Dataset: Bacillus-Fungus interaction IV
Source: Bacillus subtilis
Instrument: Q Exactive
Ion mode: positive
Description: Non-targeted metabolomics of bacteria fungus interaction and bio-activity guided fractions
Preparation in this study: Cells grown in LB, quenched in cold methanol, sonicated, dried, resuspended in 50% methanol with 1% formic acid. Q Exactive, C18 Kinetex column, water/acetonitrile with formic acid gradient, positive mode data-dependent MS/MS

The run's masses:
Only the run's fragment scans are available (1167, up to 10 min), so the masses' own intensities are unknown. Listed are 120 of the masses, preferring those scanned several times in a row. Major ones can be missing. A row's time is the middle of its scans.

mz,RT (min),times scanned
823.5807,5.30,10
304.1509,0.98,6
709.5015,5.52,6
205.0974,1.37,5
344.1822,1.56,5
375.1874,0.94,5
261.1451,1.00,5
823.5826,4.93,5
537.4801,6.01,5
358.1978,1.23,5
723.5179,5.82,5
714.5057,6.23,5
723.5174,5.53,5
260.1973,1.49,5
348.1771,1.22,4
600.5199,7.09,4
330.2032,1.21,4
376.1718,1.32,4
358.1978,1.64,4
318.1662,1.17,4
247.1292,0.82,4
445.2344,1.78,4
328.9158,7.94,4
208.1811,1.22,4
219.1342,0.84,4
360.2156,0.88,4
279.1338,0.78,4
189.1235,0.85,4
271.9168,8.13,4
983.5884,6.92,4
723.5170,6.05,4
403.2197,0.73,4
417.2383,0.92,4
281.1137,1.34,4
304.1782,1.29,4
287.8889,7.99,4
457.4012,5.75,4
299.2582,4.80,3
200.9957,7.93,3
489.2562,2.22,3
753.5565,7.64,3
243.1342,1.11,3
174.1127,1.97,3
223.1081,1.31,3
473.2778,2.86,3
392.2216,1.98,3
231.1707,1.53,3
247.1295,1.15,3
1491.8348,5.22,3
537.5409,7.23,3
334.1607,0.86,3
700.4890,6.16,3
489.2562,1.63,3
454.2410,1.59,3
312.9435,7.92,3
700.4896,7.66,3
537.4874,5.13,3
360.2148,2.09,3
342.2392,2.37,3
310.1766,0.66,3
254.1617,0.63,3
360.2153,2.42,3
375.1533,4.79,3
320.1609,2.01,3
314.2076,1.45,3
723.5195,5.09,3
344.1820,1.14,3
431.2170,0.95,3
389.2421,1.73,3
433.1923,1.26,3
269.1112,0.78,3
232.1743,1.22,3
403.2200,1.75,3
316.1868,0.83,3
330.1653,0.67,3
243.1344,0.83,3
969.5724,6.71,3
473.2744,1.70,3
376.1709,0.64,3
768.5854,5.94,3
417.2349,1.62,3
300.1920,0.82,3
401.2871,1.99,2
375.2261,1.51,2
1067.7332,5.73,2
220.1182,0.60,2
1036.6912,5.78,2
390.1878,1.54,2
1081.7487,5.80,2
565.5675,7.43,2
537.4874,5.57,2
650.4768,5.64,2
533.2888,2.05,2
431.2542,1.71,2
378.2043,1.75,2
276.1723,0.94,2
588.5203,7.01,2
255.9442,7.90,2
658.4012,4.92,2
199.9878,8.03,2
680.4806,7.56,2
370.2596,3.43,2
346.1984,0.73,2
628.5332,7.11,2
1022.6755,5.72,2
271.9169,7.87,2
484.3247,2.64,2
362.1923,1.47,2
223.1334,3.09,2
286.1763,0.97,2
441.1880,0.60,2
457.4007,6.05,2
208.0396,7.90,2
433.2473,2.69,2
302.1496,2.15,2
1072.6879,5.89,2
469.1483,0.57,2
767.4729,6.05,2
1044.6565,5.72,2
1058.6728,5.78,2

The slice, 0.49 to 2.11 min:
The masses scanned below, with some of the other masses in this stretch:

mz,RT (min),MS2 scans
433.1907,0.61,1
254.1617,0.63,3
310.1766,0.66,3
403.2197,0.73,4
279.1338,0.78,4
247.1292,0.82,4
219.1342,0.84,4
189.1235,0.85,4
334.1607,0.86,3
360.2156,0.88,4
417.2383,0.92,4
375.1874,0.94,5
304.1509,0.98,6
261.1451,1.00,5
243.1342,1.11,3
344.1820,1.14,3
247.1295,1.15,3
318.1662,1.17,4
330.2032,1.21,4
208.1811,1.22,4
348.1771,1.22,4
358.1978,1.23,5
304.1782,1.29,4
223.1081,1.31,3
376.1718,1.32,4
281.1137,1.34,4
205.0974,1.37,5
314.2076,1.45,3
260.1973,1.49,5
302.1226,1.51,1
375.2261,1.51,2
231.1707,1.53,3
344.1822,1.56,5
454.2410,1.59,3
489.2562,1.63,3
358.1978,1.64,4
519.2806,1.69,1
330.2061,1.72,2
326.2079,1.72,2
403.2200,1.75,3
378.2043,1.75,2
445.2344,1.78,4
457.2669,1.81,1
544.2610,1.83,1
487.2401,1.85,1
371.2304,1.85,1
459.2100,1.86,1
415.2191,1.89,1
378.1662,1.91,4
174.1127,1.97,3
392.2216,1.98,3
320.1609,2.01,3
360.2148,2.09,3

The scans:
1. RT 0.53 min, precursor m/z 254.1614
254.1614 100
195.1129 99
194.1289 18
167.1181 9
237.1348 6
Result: The ion is C11H20N5O2+. Class: Carboxylic acids and derivatives.
Fragment ions: 254.1614 C11H20N5O2+ (precursor) | 237.1348 C11H17N4O2+ | 195.1129 C10H15N2O2+ | 194.1289 C10H16N3O+ | 167.1181 C9H15N2O+

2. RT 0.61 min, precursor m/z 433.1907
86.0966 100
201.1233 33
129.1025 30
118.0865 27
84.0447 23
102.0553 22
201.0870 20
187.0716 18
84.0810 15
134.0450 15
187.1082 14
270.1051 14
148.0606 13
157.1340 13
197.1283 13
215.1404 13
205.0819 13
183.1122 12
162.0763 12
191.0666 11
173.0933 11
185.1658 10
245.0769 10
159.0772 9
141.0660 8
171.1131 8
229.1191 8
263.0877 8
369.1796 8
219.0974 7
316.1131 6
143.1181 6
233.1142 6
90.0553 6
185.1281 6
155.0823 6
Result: Small ions: 171.1131 C8H15N2O2+, 162.0763 C6H12NO4+, 157.1340 C8H17N2O+, 155.0823 C7H11N2O2+, 148.0606 C5H10NO4+, 143.1181 C7H15N2O+, 141.0660 C6H9N2O2+, 129.1025 C6H13N2O+, 118.0865 C5H12NO2+, 102.0553 C4H8NO2+, 90.0553 C3H8NO2+, 86.0966 C5H12N+, 84.0810 C5H10N+, 84.0447 C4H6NO+.

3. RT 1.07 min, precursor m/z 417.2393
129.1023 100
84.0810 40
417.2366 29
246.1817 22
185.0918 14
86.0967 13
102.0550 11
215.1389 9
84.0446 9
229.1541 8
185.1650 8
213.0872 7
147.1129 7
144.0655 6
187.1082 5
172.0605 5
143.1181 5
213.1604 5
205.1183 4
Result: Formula only (level 4): C23H32N2O5, [M+H]+.
Fragment ions: 417.2366 C23H33N2O5+ (precursor) | 229.1541 C11H21N2O3+ | 215.1389 C10H19N2O3+ | 213.1604 C11H21N2O2+ | 213.0872 C9H13N2O4+ | 205.1183 C8H17N2O4+ | 187.1082 C8H15N2O3+ | 185.1650 C10H21N2O+ | 185.0918 C8H13N2O3+ | 172.0605 C7H10NO4+ | 147.1129 C6H15N2O2+ | 144.0655 C6H10NO3+ | 143.1181 C7H15N2O+ | 129.1023 C6H13N2O+ | 102.0550 C4H8NO2+ | 86.0967 C5H12N+ | 84.0810 C5H10N+ | 84.0446 C4H6NO+

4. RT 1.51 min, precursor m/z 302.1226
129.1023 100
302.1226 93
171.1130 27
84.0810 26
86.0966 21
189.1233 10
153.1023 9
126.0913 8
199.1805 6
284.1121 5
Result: Small ions: 171.1130 C8H15N2O2+, 153.1023 C8H13N2O+, 129.1023 C6H13N2O+, 126.0913 C7H12NO+, 86.0966 C5H12N+, 84.0810 C5H10N+. Formula candidates: C12H17N5NaO3+, score 0.13.

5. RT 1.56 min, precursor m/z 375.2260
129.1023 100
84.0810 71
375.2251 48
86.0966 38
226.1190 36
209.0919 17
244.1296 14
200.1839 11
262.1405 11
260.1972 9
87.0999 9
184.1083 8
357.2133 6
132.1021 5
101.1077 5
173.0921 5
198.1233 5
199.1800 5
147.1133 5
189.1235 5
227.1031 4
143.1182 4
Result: Likely formula C16H30N4O6 ([M+H]+, ion C16H31N4O6+).
Possible structures for C16H30N4O6 [M+H]+ (probability): Asp-Lys-Leu, CC(C)CC(NC(=O)C(CCCCN)NC(=O)C(N)CC(=O)O)C(=O)O 7% | Asp-Lys-Ile, CCC(C)C(NC(=O)C(CCCCN)NC(=O)C(N)CC(=O)O)C(=O)O 4% | none of these 89%
Fragment ions: 375.2251 C16H31N4O6+ (precursor) | 357.2133 C16H29N4O5+ | 262.1405 C10H20N3O5+ | 260.1972 C12H26N3O3+ | 244.1296 C10H18N3O4+ | 227.1031 C10H15N2O4+ | 226.1190 C10H16N3O3+ | 199.1800 C11H23N2O+ | 198.1233 C9H16N3O2+ | 189.1235 C8H17N2O3+ | 184.1083 C8H14N3O2+ | 173.0921 C7H13N2O3+ | 147.1133 C6H15N2O2+ | 143.1182 C7H15N2O+ | 132.1021 C6H14NO2+ | 129.1023 C6H13N2O+ | 101.1077 C5H13N2+ | 86.0966 C5H12N+ | 84.0810 C5H10N+

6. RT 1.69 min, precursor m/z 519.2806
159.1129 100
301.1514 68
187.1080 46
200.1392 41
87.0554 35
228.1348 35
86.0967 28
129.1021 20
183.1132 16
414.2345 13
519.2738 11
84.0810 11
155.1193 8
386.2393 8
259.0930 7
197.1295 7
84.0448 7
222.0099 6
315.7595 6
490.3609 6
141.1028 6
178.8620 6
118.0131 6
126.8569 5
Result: Small ions: 159.1129 C7H15N2O2+, 141.1028 C7H13N2O+, 129.1021 C6H13N2O+, 87.0554 C3H7N2O+, 86.0967 C5H12N+, 84.0810 C5H10N+, 84.0448 C4H6NO+.

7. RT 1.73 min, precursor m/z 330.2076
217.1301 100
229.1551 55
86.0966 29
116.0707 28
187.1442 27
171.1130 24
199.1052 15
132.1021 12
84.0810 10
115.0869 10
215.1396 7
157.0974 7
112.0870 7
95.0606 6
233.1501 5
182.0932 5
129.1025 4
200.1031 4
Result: Small ions: 132.1021 C6H14NO2+, 116.0707 C5H10NO2+, 115.0869 C5H11N2O+, 112.0870 C5H10N3+, 95.0606 C5H7N2+, 86.0966 C5H12N+, 84.0810 C5H10N+.

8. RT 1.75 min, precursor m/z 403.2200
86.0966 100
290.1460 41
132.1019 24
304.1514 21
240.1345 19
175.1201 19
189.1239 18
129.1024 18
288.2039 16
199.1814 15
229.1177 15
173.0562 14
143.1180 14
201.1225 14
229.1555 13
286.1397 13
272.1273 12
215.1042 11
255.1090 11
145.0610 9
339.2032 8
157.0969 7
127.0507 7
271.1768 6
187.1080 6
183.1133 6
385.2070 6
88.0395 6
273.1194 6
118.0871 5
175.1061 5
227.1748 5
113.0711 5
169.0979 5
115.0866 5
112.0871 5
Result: Small ions: 173.0562 C6H9N2O4+, 145.0610 C5H9N2O3+, 143.1180 C7H15N2O+, 132.1019 C6H14NO2+, 129.1024 C6H13N2O+, 127.0507 C5H7N2O2+, 88.0395 C3H6NO2+, 86.0966 C5H12N+.

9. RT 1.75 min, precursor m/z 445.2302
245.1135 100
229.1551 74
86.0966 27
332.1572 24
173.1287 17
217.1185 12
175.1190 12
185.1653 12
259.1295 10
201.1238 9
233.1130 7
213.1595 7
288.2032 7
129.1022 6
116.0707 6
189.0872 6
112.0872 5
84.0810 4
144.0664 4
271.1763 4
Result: Tentative composition C19H33N4O8+. This ion alone may not settle the call.
Fragment ions: 332.1572 C14H24N2O7+• | 271.1763 C12H23N4O3+ | 259.1295 C11H19N2O5+ | 245.1135 C10H17N2O5+ | 233.1130 C9H17N2O5+ | 229.1551 C11H21N2O3+ | 217.1185 C9H17N2O4+ | 213.1595 C11H21N2O2+ | 201.1238 C9H17N2O3+ | 189.0872 C7H13N2O4+ | 185.1653 C10H21N2O+ | 175.1190 C6H15N4O2+ | 173.1287 C8H17N2O2+ | 144.0664 C6H10NO3+ | 129.1022 C6H13N2O+ | 116.0707 C5H10NO2+ | 112.0872 C5H10N3+ | 86.0966 C5H12N+ | 84.0810 C5H10N+

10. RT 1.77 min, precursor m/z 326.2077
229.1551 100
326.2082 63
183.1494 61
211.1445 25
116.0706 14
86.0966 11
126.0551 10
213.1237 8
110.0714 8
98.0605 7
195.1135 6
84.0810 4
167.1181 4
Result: Likely formula C16H27N3O4 ([M+H]+, ion C16H28N3O4+).
Possible structures for C16H27N3O4 [M+H]+ (probability): Pro-Ile-Pro, CCC(C)C(NC(=O)C1CCCN1)C(=O)N1CCCC1C(=O)O 20% | Pro-Pro-Ile, CCC(C)C(NC(=O)C1CCCN1C(=O)C1CCCN1)C(=O)O 11% | Pro-Leu-Pro, CC(C)CC(NC(=O)C1CCCN1)C(=O)N1CCCC1C(=O)O 8% | Pro-Pro-Leu, CC(C)CC(NC(=O)C1CCCN1C(=O)C1CCCN1)C(=O)O 5% | none of these 56%
Fragment ions: 326.2082 C16H28N3O4+ (precursor) | 229.1551 C11H21N2O3+ | 213.1237 C10H17N2O3+ | 211.1445 C11H19N2O2+ | 195.1135 C10H15N2O2+ | 183.1494 C10H19N2O+ | 167.1181 C9H15N2O+ | 126.0551 C6H8NO2+ | 116.0706 C5H10NO2+ | 110.0714 C5H8N3+ | 98.0605 C5H8NO+ | 86.0966 C5H12N+ | 84.0810 C5H10N+

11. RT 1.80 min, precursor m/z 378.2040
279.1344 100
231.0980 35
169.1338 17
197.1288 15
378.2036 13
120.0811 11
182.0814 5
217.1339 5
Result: Tentatively Val-Pro-Tyr, CC(C)C(N)C(=O)N1CCCC1C(=O)NC(Cc1ccc(O)cc1)C(=O)O or a related isomer (C19H27N3O5, [M+H]+).
Fragment ions: 378.2036 C19H28N3O5+ (precursor) | 279.1344 C14H19N2O4+ | 231.0980 C9H15N2O5+ | 217.1339 C13H17N2O+ | 197.1288 C10H17N2O2+ | 182.0814 C9H12NO3+ | 169.1338 C9H17N2O+ | 120.0811 C8H10N+

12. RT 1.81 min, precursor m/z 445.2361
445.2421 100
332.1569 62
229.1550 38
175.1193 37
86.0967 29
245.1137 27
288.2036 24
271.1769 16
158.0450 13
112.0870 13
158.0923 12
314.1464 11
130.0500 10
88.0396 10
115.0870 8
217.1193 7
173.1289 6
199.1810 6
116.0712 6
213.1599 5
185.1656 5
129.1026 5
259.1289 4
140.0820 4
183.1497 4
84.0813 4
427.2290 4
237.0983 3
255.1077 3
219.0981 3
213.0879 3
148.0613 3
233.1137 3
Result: Small ions: 173.1289 C8H17N2O2+, 158.0923 C6H12N3O2+, 158.0450 C6H8NO4+, 140.0820 C6H10N3O+, 130.0500 C5H8NO3+, 129.1026 C6H13N2O+, 116.0712 C5H10NO2+, 115.0870 C5H11N2O+, 112.0870 C5H10N3+, 88.0396 C3H6NO2+, 86.0967 C5H12N+, 84.0813 C5H10N+.

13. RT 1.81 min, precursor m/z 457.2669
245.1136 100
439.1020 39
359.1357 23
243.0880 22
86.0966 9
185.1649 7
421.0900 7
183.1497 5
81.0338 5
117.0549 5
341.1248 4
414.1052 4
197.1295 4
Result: Tentative composition C21H37N4O7+.
Fragment ions: 245.1136 C10H17N2O5+ | 243.0880 C12H11N4O2+ | 197.1295 C10H17N2O2+ | 185.1649 C10H21N2O+ | 183.1497 C10H19N2O+ | 117.0549 C5H9O3+ | 86.0966 C5H12N+ | 81.0338 C5H5O+

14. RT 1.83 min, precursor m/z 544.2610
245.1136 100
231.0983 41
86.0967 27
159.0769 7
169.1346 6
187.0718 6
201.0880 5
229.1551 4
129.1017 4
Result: Tentative composition C23H38N5O10+.
Fragment ions: 245.1136 C10H17N2O5+ | 231.0983 C9H15N2O5+ | 229.1551 C11H21N2O3+ | 201.0880 C8H13N2O4+ | 187.0718 C7H11N2O4+ | 169.1346 C9H17N2O+ | 159.0769 C6H11N2O3+ | 129.1017 C6H13N2O+ | 86.0967 C5H12N+

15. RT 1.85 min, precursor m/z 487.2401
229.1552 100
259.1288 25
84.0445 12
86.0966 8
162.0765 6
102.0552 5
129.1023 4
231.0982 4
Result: Tentative composition C21H35N4O9+. This scan alone may not settle the call.
Fragment ions: 259.1288 C11H19N2O5+ | 231.0982 C9H15N2O5+ | 229.1552 C11H21N2O3+ | 162.0765 C6H12NO4+ | 129.1023 C6H13N2O+ | 102.0552 C4H8NO2+ | 86.0966 C5H12N+ | 84.0445 C4H6NO+

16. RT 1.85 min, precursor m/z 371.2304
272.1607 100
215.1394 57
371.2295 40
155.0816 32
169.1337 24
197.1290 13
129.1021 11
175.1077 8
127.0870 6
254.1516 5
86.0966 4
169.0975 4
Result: Likely formula C17H30N4O5 ([M+H]+, ion C17H31N4O5+).
Possible structures for C17H30N4O5 [M+H]+ (probability): CC(C)C(N)C(=O)NCC(=O)N1CCCC1C(=O)NC(C(=O)O)C(C)C (in silico) 13% | CC(C)C(N)C(=O)N1CCCC1C(=O)NCC(=O)NC(C(=O)O)C(C)C 12% | none of these 75%
Fragment ions: 371.2295 C17H31N4O5+ (precursor) | 272.1607 C12H22N3O4+ | 215.1394 C10H19N2O3+ | 197.1290 C10H17N2O2+ | 175.1077 C7H15N2O3+ | 169.1337 C9H17N2O+ | 169.0975 C8H13N2O2+ | 155.0816 C7H11N2O2+ | 129.1021 C6H13N2O+ | 127.0870 C6H11N2O+ | 86.0966 C5H12N+

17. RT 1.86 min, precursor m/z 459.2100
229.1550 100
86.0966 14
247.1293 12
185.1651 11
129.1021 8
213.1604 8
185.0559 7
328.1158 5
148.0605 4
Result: Small ions: 129.1021 C6H13N2O+, 86.0966 C5H12N+.

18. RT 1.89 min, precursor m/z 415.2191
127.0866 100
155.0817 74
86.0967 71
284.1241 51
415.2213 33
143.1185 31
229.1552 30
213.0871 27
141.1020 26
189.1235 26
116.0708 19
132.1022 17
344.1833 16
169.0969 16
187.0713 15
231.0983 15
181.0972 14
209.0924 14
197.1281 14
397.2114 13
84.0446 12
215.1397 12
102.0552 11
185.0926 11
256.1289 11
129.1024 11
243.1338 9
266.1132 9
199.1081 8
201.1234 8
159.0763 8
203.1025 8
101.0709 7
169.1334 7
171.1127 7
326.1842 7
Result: Likely formula C18H30N4O7 ([M+H]+, ion C18H31N4O7+).
Fragment ions: 415.2213 C18H31N4O7+ (precursor) | 284.1241 C12H18N3O5+ | 266.1132 C12H16N3O4+ | 256.1289 C11H18N3O4+ | 243.1338 C11H19N2O4+ | 231.0983 C9H15N2O5+ | 229.1552 C11H21N2O3+ | 215.1397 C10H19N2O3+ | 213.0871 C9H13N2O4+ | 209.0924 C10H13N2O3+ | 203.1025 C8H15N2O4+ | 201.1234 C9H17N2O3+ | 199.1081 C9H15N2O3+ | 197.1281 C10H17N2O2+ | 189.1235 C8H17N2O3+ | 187.0713 C7H11N2O4+ | 185.0926 C8H13N2O3+ | 181.0972 C9H13N2O2+ | 171.1127 C8H15N2O2+ | 169.1334 C9H17N2O+ | 169.0969 C8H13N2O2+ | 159.0763 C6H11N2O3+ | 155.0817 C7H11N2O2+ | 143.1185 C7H15N2O+ | 141.1020 C7H13N2O+ | 132.1022 C6H14NO2+ | 129.1024 C6H13N2O+ | 127.0866 C6H11N2O+ | 116.0708 C5H10NO2+ | 102.0552 C4H8NO2+ | 101.0709 C4H9N2O+ | 86.0967 C5H12N+ | 84.0446 C4H6NO+

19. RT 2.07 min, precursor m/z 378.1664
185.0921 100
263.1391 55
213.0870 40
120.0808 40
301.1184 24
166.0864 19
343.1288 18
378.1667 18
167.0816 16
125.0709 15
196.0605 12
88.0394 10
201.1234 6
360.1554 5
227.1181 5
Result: Tentatively Asp-Pro-Phe, NC(CC(=O)O)C(=O)N1CCCC1C(=O)NC(Cc1ccccc1)C(=O)O or a related isomer (C18H23N3O6, [M+H]+).
Fragment ions: 378.1667 C18H24N3O6+ (precursor) | 360.1554 C18H22N3O5+ | 343.1288 C18H19N2O5+ | 301.1184 C16H17N2O4+ | 263.1391 C14H19N2O3+ | 227.1181 C14H15N2O+ | 213.0870 C9H13N2O4+ | 201.1234 C9H17N2O3+ | 196.0605 C9H10NO4+ | 185.0921 C8H13N2O3+ | 167.0816 C8H11N2O2+ | 166.0864 C9H12NO2+ | 125.0709 C6H9N2O+ | 120.0808 C8H10N+ | 88.0394 C3H6NO2+

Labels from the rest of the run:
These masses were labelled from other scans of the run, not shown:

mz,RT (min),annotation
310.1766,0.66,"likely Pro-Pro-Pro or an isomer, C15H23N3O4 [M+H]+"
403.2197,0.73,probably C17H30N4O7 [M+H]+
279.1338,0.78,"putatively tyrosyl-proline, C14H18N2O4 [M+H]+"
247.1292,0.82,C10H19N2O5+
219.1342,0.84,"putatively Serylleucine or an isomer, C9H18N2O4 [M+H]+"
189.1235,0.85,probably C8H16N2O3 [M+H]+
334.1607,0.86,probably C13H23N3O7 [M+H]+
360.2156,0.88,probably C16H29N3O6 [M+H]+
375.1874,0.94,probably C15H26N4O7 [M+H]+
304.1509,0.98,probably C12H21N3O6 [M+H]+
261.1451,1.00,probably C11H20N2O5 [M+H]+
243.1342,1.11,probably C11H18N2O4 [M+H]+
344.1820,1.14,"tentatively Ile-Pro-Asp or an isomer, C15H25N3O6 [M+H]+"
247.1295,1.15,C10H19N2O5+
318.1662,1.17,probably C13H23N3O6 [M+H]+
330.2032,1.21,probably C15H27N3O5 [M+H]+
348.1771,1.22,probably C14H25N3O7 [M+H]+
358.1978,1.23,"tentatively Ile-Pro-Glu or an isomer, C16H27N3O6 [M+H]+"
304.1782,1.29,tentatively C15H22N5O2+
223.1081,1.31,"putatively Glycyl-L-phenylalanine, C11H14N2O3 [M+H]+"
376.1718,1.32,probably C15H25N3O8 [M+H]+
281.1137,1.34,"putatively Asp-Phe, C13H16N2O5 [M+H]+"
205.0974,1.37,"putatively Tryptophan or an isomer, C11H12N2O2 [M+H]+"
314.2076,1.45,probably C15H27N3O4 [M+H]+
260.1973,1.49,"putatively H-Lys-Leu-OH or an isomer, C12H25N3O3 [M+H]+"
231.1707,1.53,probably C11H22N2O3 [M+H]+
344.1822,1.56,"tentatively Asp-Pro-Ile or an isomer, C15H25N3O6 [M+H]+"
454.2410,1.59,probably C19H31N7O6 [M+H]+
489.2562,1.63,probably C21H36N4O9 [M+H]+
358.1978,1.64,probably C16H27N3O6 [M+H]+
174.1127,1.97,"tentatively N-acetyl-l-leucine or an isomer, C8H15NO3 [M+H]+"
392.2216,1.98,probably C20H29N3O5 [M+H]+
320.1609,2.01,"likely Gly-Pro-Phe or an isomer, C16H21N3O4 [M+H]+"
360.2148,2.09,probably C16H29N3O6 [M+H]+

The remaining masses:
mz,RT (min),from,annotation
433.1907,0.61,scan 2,unassigned
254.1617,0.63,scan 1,C11H20N5O2+
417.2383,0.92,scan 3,probably C23H32N2O5 [M+H]+
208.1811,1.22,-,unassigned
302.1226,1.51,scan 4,unassigned
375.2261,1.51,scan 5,probably C16H30N4O6 [M+H]+
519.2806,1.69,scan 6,unassigned
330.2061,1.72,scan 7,unassigned
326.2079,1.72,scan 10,probably C16H27N3O4 [M+H]+
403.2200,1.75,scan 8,unassigned
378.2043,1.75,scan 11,"tentatively Val-Pro-Tyr or an isomer, C19H27N3O5 [M+H]+"
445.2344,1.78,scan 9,tentatively C19H33N4O8+
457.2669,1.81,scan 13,tentatively C21H37N4O7+
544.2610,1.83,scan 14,tentatively C23H38N5O10+
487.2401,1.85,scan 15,tentatively C21H35N4O9+
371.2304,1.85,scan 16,probably C17H30N4O5 [M+H]+
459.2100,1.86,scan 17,unassigned
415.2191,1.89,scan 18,probably C18H30N4O7 [M+H]+
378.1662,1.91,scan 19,"tentatively Asp-Pro-Phe or an isomer, C18H23N3O6 [M+H]+"